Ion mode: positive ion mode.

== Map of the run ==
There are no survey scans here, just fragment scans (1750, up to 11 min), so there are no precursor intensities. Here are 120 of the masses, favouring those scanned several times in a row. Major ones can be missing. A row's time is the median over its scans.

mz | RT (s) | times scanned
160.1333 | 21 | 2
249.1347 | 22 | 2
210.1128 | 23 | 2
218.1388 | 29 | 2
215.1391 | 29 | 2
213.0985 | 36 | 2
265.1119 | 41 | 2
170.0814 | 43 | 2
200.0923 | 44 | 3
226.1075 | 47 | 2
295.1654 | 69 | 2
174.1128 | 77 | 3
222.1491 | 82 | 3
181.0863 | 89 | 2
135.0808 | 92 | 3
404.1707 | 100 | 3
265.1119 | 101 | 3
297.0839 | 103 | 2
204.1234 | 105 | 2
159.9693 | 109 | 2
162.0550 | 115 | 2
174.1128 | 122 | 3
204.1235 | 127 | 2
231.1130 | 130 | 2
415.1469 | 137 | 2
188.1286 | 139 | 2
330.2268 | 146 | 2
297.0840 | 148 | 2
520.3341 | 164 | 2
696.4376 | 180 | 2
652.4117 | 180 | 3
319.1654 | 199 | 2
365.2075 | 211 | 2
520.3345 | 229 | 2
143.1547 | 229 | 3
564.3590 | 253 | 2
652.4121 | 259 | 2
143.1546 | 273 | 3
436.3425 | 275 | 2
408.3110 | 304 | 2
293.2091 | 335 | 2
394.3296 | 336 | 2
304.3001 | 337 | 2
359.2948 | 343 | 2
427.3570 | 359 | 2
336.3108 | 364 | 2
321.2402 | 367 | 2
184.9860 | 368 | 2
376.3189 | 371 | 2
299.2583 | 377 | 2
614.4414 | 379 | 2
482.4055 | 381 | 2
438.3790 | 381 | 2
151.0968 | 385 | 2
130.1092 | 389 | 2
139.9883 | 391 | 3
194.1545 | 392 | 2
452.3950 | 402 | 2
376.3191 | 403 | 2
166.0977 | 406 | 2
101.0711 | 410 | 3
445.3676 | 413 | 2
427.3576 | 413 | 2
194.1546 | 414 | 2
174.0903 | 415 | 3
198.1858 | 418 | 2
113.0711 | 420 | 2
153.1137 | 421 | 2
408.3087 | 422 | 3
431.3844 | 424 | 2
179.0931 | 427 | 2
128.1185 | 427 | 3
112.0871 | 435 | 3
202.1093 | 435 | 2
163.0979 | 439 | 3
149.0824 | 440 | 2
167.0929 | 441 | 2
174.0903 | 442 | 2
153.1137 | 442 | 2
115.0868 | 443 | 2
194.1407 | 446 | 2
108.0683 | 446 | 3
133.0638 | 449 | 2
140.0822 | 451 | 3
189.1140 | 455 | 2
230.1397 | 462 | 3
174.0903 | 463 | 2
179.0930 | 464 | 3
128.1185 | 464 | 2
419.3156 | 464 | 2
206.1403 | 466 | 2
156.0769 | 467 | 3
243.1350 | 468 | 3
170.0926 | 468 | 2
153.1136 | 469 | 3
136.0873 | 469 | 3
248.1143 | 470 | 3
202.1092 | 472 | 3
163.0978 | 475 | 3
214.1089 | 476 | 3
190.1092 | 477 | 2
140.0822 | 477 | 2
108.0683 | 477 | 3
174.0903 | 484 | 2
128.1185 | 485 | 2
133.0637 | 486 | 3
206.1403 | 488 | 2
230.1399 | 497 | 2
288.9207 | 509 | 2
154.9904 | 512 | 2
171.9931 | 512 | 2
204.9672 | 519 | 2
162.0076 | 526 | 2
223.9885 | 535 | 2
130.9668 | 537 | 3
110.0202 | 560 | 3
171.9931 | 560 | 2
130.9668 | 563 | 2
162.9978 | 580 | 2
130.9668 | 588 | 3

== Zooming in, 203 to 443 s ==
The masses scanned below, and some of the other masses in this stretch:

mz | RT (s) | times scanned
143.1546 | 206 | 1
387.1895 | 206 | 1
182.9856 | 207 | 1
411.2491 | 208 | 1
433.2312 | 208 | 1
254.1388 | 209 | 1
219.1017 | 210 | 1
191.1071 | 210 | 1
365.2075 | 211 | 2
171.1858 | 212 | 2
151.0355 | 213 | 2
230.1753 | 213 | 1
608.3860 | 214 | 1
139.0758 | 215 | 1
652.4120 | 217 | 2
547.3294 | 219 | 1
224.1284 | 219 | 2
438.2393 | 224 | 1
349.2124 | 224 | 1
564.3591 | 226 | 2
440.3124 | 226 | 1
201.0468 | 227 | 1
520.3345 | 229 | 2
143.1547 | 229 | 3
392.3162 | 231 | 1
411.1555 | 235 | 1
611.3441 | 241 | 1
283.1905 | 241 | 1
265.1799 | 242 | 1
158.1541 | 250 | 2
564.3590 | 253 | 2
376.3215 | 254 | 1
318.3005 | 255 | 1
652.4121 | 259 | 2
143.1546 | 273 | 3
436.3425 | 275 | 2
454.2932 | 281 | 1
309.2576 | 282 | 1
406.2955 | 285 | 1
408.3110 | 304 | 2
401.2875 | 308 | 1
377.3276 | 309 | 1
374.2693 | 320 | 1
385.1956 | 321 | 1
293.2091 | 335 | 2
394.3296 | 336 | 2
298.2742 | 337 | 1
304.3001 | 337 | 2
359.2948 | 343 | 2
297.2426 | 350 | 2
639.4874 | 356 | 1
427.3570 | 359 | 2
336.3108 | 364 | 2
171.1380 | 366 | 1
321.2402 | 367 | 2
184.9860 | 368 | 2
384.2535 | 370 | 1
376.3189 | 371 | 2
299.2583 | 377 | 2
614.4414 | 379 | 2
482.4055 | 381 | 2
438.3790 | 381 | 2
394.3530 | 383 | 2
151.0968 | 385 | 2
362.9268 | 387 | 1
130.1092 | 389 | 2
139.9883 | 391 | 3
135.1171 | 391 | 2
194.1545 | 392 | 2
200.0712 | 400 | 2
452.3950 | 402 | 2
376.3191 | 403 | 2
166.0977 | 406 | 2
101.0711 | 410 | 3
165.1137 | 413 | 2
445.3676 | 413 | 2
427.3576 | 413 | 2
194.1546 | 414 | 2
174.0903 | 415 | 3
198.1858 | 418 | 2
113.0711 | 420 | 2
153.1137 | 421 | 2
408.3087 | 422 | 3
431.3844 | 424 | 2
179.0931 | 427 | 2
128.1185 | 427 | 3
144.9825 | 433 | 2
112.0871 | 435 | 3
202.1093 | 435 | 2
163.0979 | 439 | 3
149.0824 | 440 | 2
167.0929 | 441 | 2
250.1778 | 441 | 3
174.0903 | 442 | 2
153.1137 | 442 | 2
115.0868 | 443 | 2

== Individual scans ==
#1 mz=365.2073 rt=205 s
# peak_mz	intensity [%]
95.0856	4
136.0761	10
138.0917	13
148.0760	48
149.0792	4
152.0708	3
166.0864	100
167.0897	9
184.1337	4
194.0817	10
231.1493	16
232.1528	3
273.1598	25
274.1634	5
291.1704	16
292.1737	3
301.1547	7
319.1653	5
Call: Best ion formula, uncertain: C19H29N2O5+. Confidence 0.75.
Peaks: 95.0856 = C7H11+; 136.0761 = C8H10NO+; 138.0917 = C8H12NO+; 148.0760 = C9H10NO+; 166.0864 = C9H12NO2+; 184.1337 = C10H18NO2+; 194.0817 = C10H12NO3+; 231.1493 = C14H19N2O+; 273.1598 = C16H21N2O2+ (C3H8O3 lost); 291.1704 = C16H23N2O3+ (C3H6O2 lost); 301.1547 = C17H21N2O3+; 319.1653 = C17H23N2O4+ (C2H6O lost)

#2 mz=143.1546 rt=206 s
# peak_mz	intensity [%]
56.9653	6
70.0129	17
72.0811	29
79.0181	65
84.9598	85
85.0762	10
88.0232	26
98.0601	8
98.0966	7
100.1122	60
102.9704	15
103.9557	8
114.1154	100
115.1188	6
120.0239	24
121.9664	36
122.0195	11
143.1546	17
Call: C8H19N2+; most likely C8H18N2 as [M+H]+. No structure assigned. Some main peaks are unassigned, so the spectrum may be mixed.

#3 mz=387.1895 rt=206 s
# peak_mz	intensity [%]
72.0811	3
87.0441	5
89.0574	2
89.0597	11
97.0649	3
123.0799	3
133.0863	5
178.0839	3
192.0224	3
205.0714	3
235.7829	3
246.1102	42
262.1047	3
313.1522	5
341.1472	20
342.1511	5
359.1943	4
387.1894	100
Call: Best ion formula, uncertain: C19H28N2NaO5+. Confidence 0.70.
Peaks: 72.0811 = C4H10N+; 87.0441 = C4H7O2+; 97.0649 = C6H9O+; 123.0799 = C8H11O+; 178.0839 = C8H13NNaO2+; 246.1102 = C12H17NNaO3+; 262.1047 = C12H17NNaO4+; 313.1522 = C16H22N2NaO3+ (C3H6O2 lost); 341.1472 = C17H22N2NaO4+ (C2H6O lost); 359.1943 = C18H28N2NaO4+ (CO lost); 387.1894 = C19H28N2NaO5+ (precursor)

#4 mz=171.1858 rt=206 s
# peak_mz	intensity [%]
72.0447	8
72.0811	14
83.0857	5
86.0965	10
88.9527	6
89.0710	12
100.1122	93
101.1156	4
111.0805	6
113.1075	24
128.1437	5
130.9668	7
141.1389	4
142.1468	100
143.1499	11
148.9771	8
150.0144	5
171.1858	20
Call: C10H23N2+; most likely C10H22N2 as [M+H]+. No structure assigned. Confidence 0.87.
Peaks: 72.0811 = C4H10N+ (C6H13N lost); 83.0857 = C6H11+ (C4H12N2 lost); 86.0965 = C5H12N+ (C5H11N lost); 100.1122 = C6H14N+ (C4H9N lost); 113.1075 = C6H13N2+ (C4H10 lost); 128.1437 = C8H18N+ (C2H5N lost); 141.1389 = C8H17N2+ (C2H6 lost); 171.1858 = C10H23N2+ (precursor)
Possible structures for C10H22N2 [M+H]+ (probability): N,N,N',N'-tetraethylethene-1,2-diamine, CCN(C=CN(CC)CC)CC (15%); other (85%)

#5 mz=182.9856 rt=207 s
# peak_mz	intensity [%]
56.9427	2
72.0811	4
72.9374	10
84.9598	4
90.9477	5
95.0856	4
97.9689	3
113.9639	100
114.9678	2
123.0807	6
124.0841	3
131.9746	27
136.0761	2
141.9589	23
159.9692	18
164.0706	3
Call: Reads as inorganic or metal-containing ion. Confidence 0.80.

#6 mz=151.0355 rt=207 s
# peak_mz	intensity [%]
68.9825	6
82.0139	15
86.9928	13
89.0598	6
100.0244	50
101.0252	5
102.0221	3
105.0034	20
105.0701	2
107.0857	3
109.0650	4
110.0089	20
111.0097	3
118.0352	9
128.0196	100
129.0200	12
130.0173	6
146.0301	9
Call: Likely magnesium adduct ion: MgC5H7N2O2+. Confidence 0.79.

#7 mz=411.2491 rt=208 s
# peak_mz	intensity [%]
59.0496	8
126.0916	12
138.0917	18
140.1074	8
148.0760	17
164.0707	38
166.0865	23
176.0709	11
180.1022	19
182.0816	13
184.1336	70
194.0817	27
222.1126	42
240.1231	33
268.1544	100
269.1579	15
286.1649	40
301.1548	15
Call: Best ion formula, uncertain: C21H35N2O6+. Confidence 0.59.
Peaks: 59.0496 = C3H7O+; 126.0916 = C7H12NO+; 138.0917 = C8H12NO+; 140.1074 = C8H14NO+; 148.0760 = C9H10NO+; 164.0707 = C9H10NO2+; 166.0865 = C9H12NO2+; 176.0709 = C10H10NO2+; 180.1022 = C10H14NO2+; 182.0816 = C9H12NO3+; 184.1336 = C10H18NO2+; 194.0817 = C10H12NO3+; 222.1126 = C12H16NO3+; 240.1231 = C12H18NO4+; 268.1544 = C14H22NO4+; 286.1649 = C14H24NO5+

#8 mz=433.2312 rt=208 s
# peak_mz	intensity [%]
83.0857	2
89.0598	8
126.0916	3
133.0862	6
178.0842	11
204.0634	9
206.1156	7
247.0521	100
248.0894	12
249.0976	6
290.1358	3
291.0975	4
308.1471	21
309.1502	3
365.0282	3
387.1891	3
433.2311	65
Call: Best ion formula, uncertain: C21H34N2NaO6+. This scan alone may not settle the call.

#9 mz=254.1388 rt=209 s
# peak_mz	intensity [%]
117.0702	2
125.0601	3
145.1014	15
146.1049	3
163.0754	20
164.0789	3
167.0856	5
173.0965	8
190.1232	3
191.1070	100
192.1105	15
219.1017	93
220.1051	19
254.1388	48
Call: Best structure, with high confidence: Ibuprofen carboxy acid, CC(Cc1ccc(C(C)C(=O)O)cc1)C(=O)O (C13H16O4, [M+NH4]+). Confidence 0.92. Class: Phenylpropanoic acids.
Peaks: 145.1014 = C11H13+; 163.0754 = C10H11O2+ (C3H9NO2 lost); 173.0965 = C12H13O+; 191.1070 = C12H15O2+ (CH5NO2 lost); 219.1017 = C13H15O3+ (H2O + NH3 lost); 254.1388 = C13H20NO4+ (precursor)
Possible structures for C13H16O4 [M+NH4]+ (probability): Ibuprofen carboxy acid, CC(Cc1ccc(C(C)C(=O)O)cc1)C(=O)O (92%); other (8%)

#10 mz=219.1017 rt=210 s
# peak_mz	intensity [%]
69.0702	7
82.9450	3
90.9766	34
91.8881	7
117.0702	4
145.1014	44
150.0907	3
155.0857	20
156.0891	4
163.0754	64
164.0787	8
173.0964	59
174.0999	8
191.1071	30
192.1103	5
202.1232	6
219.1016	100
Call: Appears at about the same time as scan 9, and together they fit one molecule, C13H16O4, as [M+NH4]+ there and [M+H-H2O]+ here. The ion is then C13H15O3+.
Peaks: 69.0702 = C5H9+; 117.0702 = C9H9+; 145.1014 = C11H13+ (C2H2O3 lost); 155.0857 = C12H11+ (CH2O2 + H2O lost); 163.0754 = C10H11O2+ (C3H4O lost); 173.0964 = C12H13O+ (CH2O2 lost); 191.1071 = C12H15O2+ (CO lost); 219.1016 = C13H15O3+ (precursor)

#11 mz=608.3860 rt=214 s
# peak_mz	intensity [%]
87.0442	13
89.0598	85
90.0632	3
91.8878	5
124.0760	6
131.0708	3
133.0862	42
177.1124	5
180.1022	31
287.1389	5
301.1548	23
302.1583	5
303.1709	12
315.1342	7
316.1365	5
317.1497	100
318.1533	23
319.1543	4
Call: Best ion formula, uncertain: C26H58NO14+. Confidence 0.75.
Peaks: 87.0442 = C4H7O2+; 89.0598 = C4H9O2+; 133.0862 = C6H13O3+; 177.1124 = C8H17O4+; 180.1022 = C10H14NO2+

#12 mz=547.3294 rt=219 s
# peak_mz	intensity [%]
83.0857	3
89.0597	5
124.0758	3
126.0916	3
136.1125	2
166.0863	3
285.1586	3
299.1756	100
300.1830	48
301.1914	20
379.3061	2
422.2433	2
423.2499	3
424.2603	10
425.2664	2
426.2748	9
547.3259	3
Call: C32H43N4O4+; most likely C32H42N4O4 as [M+H]+. No structure assigned. Confidence 0.78.
Peaks: 299.1756 = C18H23N2O2+; 300.1830 = C18H24N2O2+•; 301.1914 = C18H25N2O2+; 424.2603 = C25H34N3O3+; 426.2748 = C25H36N3O3+; 547.3259 = C32H43N4O4+ (precursor)

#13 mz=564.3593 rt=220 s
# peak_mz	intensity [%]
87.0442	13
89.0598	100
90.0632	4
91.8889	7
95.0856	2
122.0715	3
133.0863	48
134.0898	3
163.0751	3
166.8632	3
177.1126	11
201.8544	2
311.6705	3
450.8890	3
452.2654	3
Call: [M+NH4]+ of C24H50O13. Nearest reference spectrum dodecaethylene glycol, C(COCCOCCOCCO)OCCOCCOCCOCCOCCOCCOCCOCCO; the fit is partial, so an isomer is as likely.
Peaks: 87.0442 = C4H7O2+; 89.0598 = C4H9O2+; 133.0863 = C6H13O3+; 177.1126 = C8H17O4+

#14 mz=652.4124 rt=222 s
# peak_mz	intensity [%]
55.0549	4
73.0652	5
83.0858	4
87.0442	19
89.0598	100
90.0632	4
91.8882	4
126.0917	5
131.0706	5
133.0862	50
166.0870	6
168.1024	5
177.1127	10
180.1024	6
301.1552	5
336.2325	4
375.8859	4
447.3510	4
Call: [M+NH4]+ of C28H58O15, probably HO-PEG14-OH, OCCOCCOCCOCCOCCOCCOCCOCCOCCOCCOCCOCCOCCOCCO. Confidence 0.82.
Peaks: 73.0652 = C4H9O+; 87.0442 = C4H7O2+; 89.0598 = C4H9O2+; 131.0706 = C6H11O3+; 133.0862 = C6H13O3+; 166.0870 = C9H12NO2+; 168.1024 = C9H14NO2+; 177.1127 = C8H17O4+; 180.1024 = C10H14NO2+
Possible structures for C28H58O15 [M+NH4]+ (probability): HO-PEG14-OH, OCCOCCOCCOCCOCCOCCOCCOCCOCCOCCOCCOCCOCCOCCO (82%); other (18%)

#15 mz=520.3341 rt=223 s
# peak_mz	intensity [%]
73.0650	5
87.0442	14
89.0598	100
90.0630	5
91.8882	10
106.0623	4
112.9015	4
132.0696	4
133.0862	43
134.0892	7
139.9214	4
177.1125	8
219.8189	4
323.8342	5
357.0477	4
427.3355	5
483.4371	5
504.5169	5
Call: Best structure, with high confidence: undecaethylene glycol, OCCOCCOCCOCCOCCOCCOCCOCCOCCOCCOCCO (C22H46O12, [M+NH4]+). Confidence 0.93.
Peaks: 73.0650 = C4H9O+; 87.0442 = C4H7O2+; 89.0598 = C4H9O2+; 133.0862 = C6H13O3+; 177.1125 = C8H17O4+
Possible structures for C22H46O12 [M+NH4]+ (probability): undecaethylene glycol, OCCOCCOCCOCCOCCOCCOCCOCCOCCOCCOCCO (93%); other (7%)

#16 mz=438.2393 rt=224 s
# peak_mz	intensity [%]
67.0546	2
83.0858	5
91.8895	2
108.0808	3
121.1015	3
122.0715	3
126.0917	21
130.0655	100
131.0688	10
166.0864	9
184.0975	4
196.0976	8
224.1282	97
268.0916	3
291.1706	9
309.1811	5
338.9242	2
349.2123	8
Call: Ion formula C25H32N3O4+; adduct and structure open. Confidence 0.96.
Peaks: 83.0858 = C6H11+; 126.0917 = C7H12NO+; 130.0655 = C9H8N+; 166.0864 = C9H12NO2+; 196.0976 = C10H14NO3+; 224.1282 = C12H18NO3+; 291.1706 = C16H23N2O3+; 309.1811 = C16H25N2O4+; 349.2123 = C19H29N2O4+ (C6H3N lost)

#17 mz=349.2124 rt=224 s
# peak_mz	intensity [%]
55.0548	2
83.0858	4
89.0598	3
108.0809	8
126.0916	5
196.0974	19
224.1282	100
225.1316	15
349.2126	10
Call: Best ion formula, uncertain: C19H29N2O4+. This ion alone may not settle the call. Confidence 0.70.
Peaks: 108.0809 = C7H10N+; 126.0916 = C7H12NO+; 196.0974 = C10H14NO3+; 224.1282 = C12H18NO3+; 349.2126 = C19H29N2O4+ (precursor)

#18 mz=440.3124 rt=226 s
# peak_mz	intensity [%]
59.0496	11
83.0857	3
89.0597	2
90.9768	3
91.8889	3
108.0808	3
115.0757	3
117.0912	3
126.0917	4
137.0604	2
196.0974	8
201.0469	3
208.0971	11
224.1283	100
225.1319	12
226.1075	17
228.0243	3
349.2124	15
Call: Tentative formulas, best first: C23H42N3O5+, score 0.55. Top candidate: [M+H]+ of C23H41N3O5. Under C23H42N3O5+: assigned ions: 226.1075 C11H16NO4+, 224.1283 C12H18NO3+, 208.0971 C11H14NO3+, 196.0974 C10H14NO3+, 126.0917 C7H12NO+, 59.0496 C3H7O+.

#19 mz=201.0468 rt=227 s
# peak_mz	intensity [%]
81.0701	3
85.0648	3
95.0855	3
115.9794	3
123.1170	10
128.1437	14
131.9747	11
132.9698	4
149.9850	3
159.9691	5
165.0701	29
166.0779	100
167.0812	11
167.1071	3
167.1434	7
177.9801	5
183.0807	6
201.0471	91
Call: Ion formula C13H10Cl+; adduct and structure open. Confidence 0.96.
Peaks: 165.0701 = C13H9+ (HCl lost); 166.0779 = C13H10+•; 201.0471 = C13H10Cl+ (precursor)

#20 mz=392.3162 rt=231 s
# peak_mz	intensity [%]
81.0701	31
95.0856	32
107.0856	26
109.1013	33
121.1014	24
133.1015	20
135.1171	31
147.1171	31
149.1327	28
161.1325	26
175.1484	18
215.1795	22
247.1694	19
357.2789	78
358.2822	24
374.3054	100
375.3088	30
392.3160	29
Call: Ion formula C24H42NO3+; adduct and structure open. Confidence 1.00.
Peaks: 81.0701 = C6H9+; 95.0856 = C7H11+; 107.0856 = C8H11+; 109.1013 = C8H13+; 121.1014 = C9H13+; 133.1015 = C10H13+; 135.1171 = C10H15+; 147.1171 = C11H15+; 149.1327 = C11H17+; 161.1325 = C12H17+; 175.1484 = C13H19+; 215.1795 = C16H23+; 247.1694 = C16H23O2+; 357.2789 = C24H37O2+ (H2O + NH3 lost); 374.3054 = C24H40NO2+ (H2O lost); 392.3160 = C24H42NO3+ (precursor)

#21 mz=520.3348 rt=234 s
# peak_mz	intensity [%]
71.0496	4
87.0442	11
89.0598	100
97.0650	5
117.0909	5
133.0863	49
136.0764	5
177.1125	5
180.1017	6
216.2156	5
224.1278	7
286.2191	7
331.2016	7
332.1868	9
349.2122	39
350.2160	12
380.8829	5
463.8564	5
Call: Tentatively undecaethylene glycol, OCCOCCOCCOCCOCCOCCOCCOCCOCCOCCOCCO (C22H46O12, [M+NH4]+). Confidence 0.53.
Peaks: 87.0442 = C4H7O2+; 89.0598 = C4H9O2+; 97.0650 = C6H9O+; 117.0909 = C6H13O2+; 133.0863 = C6H13O3+; 177.1125 = C8H17O4+; 180.1017 = C10H14NO2+; 224.1278 = C12H18NO3+
Possible structures for C22H46O12 [M+NH4]+ (probability): undecaethylene glycol, OCCOCCOCCOCCOCCOCCOCCOCCOCCOCCOCCO (53%); other (47%)

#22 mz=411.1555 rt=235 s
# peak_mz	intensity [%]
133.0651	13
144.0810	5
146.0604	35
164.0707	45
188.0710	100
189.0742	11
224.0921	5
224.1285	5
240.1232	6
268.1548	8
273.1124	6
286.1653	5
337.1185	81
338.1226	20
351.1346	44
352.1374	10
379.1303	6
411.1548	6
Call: Ion formula C22H23N2O6+; adduct and structure open. Confidence 0.99.
Peaks: 133.0651 = C9H9O+; 144.0810 = C10H10N+; 146.0604 = C9H8NO+; 164.0707 = C9H10NO2+; 188.0710 = C11H10NO2+; 224.0921 = C11H14NO4+; 224.1285 = C12H18NO3+; 240.1232 = C12H18NO4+; 273.1124 = C16H17O4+; 337.1185 = C19H17N2O4+ (C3H6O2 lost); 351.1346 = C20H19N2O4+ (C2H4O2 lost); 379.1303 = C21H19N2O5+ (CH4O lost); 411.1548 = C22H23N2O6+ (precursor)

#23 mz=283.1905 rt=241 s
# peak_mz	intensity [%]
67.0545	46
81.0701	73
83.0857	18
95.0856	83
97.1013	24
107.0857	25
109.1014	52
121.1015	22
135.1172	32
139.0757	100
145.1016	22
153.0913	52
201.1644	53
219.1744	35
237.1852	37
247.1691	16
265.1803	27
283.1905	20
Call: Ion formula C16H27O4+; adduct and structure open. Confidence 0.99.
Peaks: 67.0545 = C5H7+; 81.0701 = C6H9+; 83.0857 = C6H11+; 95.0856 = C7H11+; 97.1013 = C7H13+; 107.0857 = C8H11+; 109.1014 = C8H13+; 121.1015 = C9H13+; 135.1172 = C10H15+; 139.0757 = C8H11O2+; 145.1016 = C11H13+; 153.0913 = C9H13O2+; 201.1644 = C15H21+; 219.1744 = C15H23O+ (CH2O2 + H2O lost); 237.1852 = C15H25O2+ (CH2O2 lost); 247.1691 = C16H23O2+ (2 H2O lost); 265.1803 = C16H25O3+ (H2O lost); 283.1905 = C16H27O4+ (precursor)

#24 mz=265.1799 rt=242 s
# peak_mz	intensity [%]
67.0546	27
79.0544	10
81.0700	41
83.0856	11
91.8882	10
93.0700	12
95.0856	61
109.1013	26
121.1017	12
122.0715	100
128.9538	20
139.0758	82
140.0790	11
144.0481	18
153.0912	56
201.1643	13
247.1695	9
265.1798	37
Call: Ion formula C16H25O3+; adduct and structure open. Confidence 1.00.
Peaks: 67.0546 = C5H7+; 79.0544 = C6H7+; 81.0700 = C6H9+; 83.0856 = C6H11+; 93.0700 = C7H9+; 95.0856 = C7H11+; 109.1013 = C8H13+; 121.1017 = C9H13+; 139.0758 = C8H11O2+; 153.0912 = C9H13O2+; 201.1643 = C15H21+ (CH2O2 + H2O lost); 247.1695 = C16H23O2+ (H2O lost); 265.1798 = C16H25O3+ (precursor)

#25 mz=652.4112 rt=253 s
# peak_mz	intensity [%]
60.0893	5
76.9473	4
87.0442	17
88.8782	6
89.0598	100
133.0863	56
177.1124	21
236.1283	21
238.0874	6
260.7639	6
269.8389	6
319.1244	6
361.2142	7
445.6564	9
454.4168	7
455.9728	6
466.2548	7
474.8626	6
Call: Best ion formula, uncertain: C28H62NO15+. Confidence 0.90.
Peaks: 87.0442 = C4H7O2+; 89.0598 = C4H9O2+; 133.0863 = C6H13O3+; 177.1124 = C8H17O4+; 236.1283 = C13H18NO3+; 238.0874 = C15H12NO2+; 319.1244 = C10H23O11+

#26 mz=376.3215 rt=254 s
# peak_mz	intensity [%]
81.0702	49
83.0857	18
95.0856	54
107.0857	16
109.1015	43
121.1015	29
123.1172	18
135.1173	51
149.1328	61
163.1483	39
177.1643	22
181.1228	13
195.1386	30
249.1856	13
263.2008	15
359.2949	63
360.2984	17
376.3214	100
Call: Ion formula C24H42NO2+; adduct and structure open. Confidence 1.00.
Peaks: 81.0702 = C6H9+; 83.0857 = C6H11+; 95.0856 = C7H11+; 107.0857 = C8H11+; 109.1015 = C8H13+; 121.1015 = C9H13+; 123.1172 = C9H15+; 135.1173 = C10H15+; 149.1328 = C11H17+; 163.1483 = C12H19+; 177.1643 = C13H21+; 181.1228 = C11H17O2+; 195.1386 = C12H19O2+; 249.1856 = C16H25O2+; 263.2008 = C17H27O2+; 359.2949 = C24H39O2+ (NH3 lost); 376.3214 = C24H42NO2+ (precursor)

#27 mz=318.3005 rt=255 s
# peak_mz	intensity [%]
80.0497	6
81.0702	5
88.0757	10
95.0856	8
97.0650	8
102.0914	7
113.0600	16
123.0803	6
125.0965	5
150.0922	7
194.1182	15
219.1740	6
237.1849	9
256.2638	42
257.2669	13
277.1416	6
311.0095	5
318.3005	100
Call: Ion formula C18H40NO3+; adduct and structure open. Confidence 0.96.
Peaks: 80.0497 = C5H6N+; 81.0702 = C6H9+; 88.0757 = C4H10NO+; 95.0856 = C7H11+; 97.0650 = C6H9O+; 102.0914 = C5H12NO+; 113.0600 = C6H9O2+; 123.0803 = C8H11O+; 125.0965 = C8H13O+; 256.2638 = C16H34NO+ (C2H6O2 lost); 318.3005 = C18H40NO3+ (precursor)

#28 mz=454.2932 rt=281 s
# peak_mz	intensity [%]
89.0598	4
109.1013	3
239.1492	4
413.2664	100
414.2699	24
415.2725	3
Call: Best ion formula, uncertain: C26H41NNaO4+. This ion alone may not settle the call. Confidence 0.75.
Peaks: 413.2664 = C24H38NaO4+ (C2H3N lost)

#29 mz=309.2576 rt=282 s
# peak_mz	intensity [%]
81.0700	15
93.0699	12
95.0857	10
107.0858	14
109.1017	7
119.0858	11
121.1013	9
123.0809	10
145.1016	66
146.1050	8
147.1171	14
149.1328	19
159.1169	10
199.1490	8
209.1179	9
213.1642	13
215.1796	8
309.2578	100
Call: Best ion formula, uncertain: C23H33+. Confidence 0.80.
Peaks: 81.0700 = C6H9+; 93.0699 = C7H9+; 95.0857 = C7H11+; 107.0858 = C8H11+; 109.1017 = C8H13+; 119.0858 = C9H11+; 121.1013 = C9H13+; 145.1016 = C11H13+; 147.1171 = C11H15+; 149.1328 = C11H17+; 159.1169 = C12H15+; 199.1490 = C15H19+; 213.1642 = C16H21+ (C7H12 lost); 215.1796 = C16H23+ (C7H10 lost); 309.2578 = C23H33+ (precursor)

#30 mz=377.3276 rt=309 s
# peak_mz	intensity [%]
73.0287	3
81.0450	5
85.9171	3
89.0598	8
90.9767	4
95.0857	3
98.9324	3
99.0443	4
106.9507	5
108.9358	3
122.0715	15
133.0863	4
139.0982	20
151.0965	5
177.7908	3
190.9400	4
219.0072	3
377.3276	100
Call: By mass alone: 151.0965 C6H15O4+, 139.0982 C6H11N4+, 133.0863 C6H13O3+, 122.0715 C6H8N3+, 99.0443 C5H7O2+, 95.0857 C7H11+, 89.0598 C4H9O2+, 81.0450 C4H5N2+, 73.0287 C3H5O2+. Possible markers: 133.0863 (polyethylene glycol unit), 89.0598 (polyethylene glycol unit).

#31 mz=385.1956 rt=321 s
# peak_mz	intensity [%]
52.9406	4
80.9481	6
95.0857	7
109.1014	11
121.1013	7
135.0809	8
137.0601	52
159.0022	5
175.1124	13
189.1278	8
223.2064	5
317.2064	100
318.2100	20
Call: By mass alone: 137.0601 C8H9O2+, 135.0809 C9H11O+, 121.1013 C9H13+, 109.1014 C8H13+, 95.0857 C7H11+.

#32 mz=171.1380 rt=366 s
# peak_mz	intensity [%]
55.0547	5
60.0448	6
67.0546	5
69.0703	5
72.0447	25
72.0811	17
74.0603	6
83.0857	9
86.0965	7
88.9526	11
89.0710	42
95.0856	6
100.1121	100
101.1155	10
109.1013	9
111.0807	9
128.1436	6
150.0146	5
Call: C10H19O2+; most likely C10H18O2 as [M+H]+. No structure assigned. Some main peaks are unassigned, so the spectrum may be mixed.

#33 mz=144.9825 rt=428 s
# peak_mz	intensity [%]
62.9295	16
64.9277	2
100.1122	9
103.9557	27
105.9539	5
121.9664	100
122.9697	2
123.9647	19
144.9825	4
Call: Reads as inorganic or metal-containing ion. Confidence 0.80.

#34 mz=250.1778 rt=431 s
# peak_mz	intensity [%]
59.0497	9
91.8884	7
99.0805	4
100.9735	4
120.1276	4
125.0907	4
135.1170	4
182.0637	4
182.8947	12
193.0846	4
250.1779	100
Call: Ion formula C13H25NNaO2+; adduct and structure open. This ion alone may not settle the call.

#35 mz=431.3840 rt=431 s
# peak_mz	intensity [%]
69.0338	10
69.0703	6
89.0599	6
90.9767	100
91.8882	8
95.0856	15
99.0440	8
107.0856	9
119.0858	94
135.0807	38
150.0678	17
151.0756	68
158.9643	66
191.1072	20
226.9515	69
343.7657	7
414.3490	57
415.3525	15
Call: By mass alone: 151.0756 C9H11O2+, 135.0807 C9H11O+, 119.0858 C9H11+, 107.0856 C8H11+, 99.0440 C5H7O2+, 95.0856 C7H11+, 89.0599 C4H9O2+, 69.0703 C5H9+, 69.0338 C4H5O+.

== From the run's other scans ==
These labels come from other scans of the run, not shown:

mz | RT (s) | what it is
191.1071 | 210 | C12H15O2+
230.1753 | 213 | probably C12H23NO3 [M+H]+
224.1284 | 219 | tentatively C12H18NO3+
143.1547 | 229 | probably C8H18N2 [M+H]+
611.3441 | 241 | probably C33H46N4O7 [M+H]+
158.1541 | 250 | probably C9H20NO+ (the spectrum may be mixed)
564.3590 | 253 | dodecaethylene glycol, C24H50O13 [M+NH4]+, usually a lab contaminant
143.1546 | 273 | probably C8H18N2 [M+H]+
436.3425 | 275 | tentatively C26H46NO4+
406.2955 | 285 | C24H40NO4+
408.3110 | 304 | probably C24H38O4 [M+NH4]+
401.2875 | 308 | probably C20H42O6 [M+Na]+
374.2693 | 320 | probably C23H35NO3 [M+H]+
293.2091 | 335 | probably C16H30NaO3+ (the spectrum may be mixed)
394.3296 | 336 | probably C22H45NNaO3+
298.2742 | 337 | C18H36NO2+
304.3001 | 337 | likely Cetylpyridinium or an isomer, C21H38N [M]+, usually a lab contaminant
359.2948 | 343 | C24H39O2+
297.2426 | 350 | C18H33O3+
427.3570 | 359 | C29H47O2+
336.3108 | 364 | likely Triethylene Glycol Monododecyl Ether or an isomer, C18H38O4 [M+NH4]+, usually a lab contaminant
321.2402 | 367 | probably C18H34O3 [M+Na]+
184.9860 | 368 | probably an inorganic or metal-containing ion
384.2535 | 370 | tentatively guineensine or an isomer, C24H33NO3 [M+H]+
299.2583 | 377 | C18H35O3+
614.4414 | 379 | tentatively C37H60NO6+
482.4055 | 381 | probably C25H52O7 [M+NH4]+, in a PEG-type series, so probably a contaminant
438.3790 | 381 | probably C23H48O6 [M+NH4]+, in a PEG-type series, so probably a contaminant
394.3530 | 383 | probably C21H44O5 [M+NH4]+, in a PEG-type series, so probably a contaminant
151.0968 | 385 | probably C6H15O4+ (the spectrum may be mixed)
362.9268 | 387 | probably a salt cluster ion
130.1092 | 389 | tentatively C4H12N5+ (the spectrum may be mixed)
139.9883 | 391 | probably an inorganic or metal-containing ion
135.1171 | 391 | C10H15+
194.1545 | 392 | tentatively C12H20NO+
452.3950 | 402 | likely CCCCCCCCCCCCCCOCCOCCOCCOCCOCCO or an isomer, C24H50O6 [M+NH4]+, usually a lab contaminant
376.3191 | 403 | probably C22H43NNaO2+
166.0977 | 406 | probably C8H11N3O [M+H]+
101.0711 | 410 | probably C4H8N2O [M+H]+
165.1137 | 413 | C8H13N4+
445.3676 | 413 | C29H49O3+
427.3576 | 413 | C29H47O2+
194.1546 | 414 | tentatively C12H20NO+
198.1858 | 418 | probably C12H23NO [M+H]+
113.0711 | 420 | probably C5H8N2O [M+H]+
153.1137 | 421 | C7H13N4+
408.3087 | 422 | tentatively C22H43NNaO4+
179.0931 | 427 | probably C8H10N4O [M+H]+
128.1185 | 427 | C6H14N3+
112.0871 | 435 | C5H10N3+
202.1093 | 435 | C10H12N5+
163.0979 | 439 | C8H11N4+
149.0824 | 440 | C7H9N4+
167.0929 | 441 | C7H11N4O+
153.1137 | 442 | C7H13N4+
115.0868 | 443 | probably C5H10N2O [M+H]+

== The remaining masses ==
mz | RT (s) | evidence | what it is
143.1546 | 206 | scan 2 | probably C8H18N2 [M+H]+ (the spectrum may be mixed)
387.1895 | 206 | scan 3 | tentatively C19H28N2NaO5+
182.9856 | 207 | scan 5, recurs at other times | probably an inorganic or metal-containing ion (perhaps background, or a peak's tail)
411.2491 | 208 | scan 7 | tentatively C21H35N2O6+
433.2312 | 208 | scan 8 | tentatively C21H34N2NaO6+
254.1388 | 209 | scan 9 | Ibuprofen carboxy acid, C13H16O4 [M+NH4]+
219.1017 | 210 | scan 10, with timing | probably [M+H-H2O]+ of the molecule that gives 254.1388 (Ibuprofen carboxy acid)
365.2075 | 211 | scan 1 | tentatively C19H29N2O5+
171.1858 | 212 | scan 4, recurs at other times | probably C10H22N2 [M+H]+ (perhaps background, or a peak's tail)
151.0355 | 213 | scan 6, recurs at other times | probably a magnesium adduct ion (perhaps background, or a peak's tail)
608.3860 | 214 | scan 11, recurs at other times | tentatively C26H58NO14+ (perhaps background, or a peak's tail)
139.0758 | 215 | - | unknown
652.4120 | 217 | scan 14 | likely HO-PEG14-OH, C28H58O15 [M+NH4]+, usually a lab contaminant
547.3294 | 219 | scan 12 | probably C32H42N4O4 [M+H]+
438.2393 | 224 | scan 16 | C25H32N3O4+
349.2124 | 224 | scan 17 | tentatively C19H29N2O4+
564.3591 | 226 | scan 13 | tentatively dodecaethylene glycol or an isomer, C24H50O13 [M+NH4]+, usually a lab contaminant
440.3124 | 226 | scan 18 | unknown
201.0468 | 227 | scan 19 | C13H10Cl+
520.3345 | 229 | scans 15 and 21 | undecaethylene glycol, C22H46O12 [M+NH4]+, usually a lab contaminant
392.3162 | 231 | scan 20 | C24H42NO3+
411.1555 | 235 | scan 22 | C22H23N2O6+
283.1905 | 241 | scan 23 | C16H27O4+
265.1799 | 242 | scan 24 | C16H25O3+
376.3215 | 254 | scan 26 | C24H42NO2+
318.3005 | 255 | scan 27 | C18H40NO3+
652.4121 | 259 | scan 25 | tentatively C28H62NO15+
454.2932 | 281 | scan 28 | tentatively C26H41NNaO4+
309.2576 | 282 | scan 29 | tentatively C23H33+
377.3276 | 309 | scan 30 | unknown
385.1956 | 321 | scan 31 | unknown
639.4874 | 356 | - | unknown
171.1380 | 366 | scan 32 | probably C10H18O2 [M+H]+ (the spectrum may be mixed)
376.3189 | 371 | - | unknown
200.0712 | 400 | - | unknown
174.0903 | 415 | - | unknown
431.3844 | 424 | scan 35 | unknown
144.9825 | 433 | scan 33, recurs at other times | probably an inorganic or metal-containing ion (perhaps background, or a peak's tail)
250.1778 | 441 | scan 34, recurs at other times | probably C13H25NNaO2+ (perhaps background, or a peak's tail)
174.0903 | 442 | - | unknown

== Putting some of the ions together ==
- At 209 s, 2 masses probably come from one molecule, Ibuprofen carboxy acid (C13H16O4): 254.1388 [M+NH4]+ and 219.1017 [M+H-H2O]+.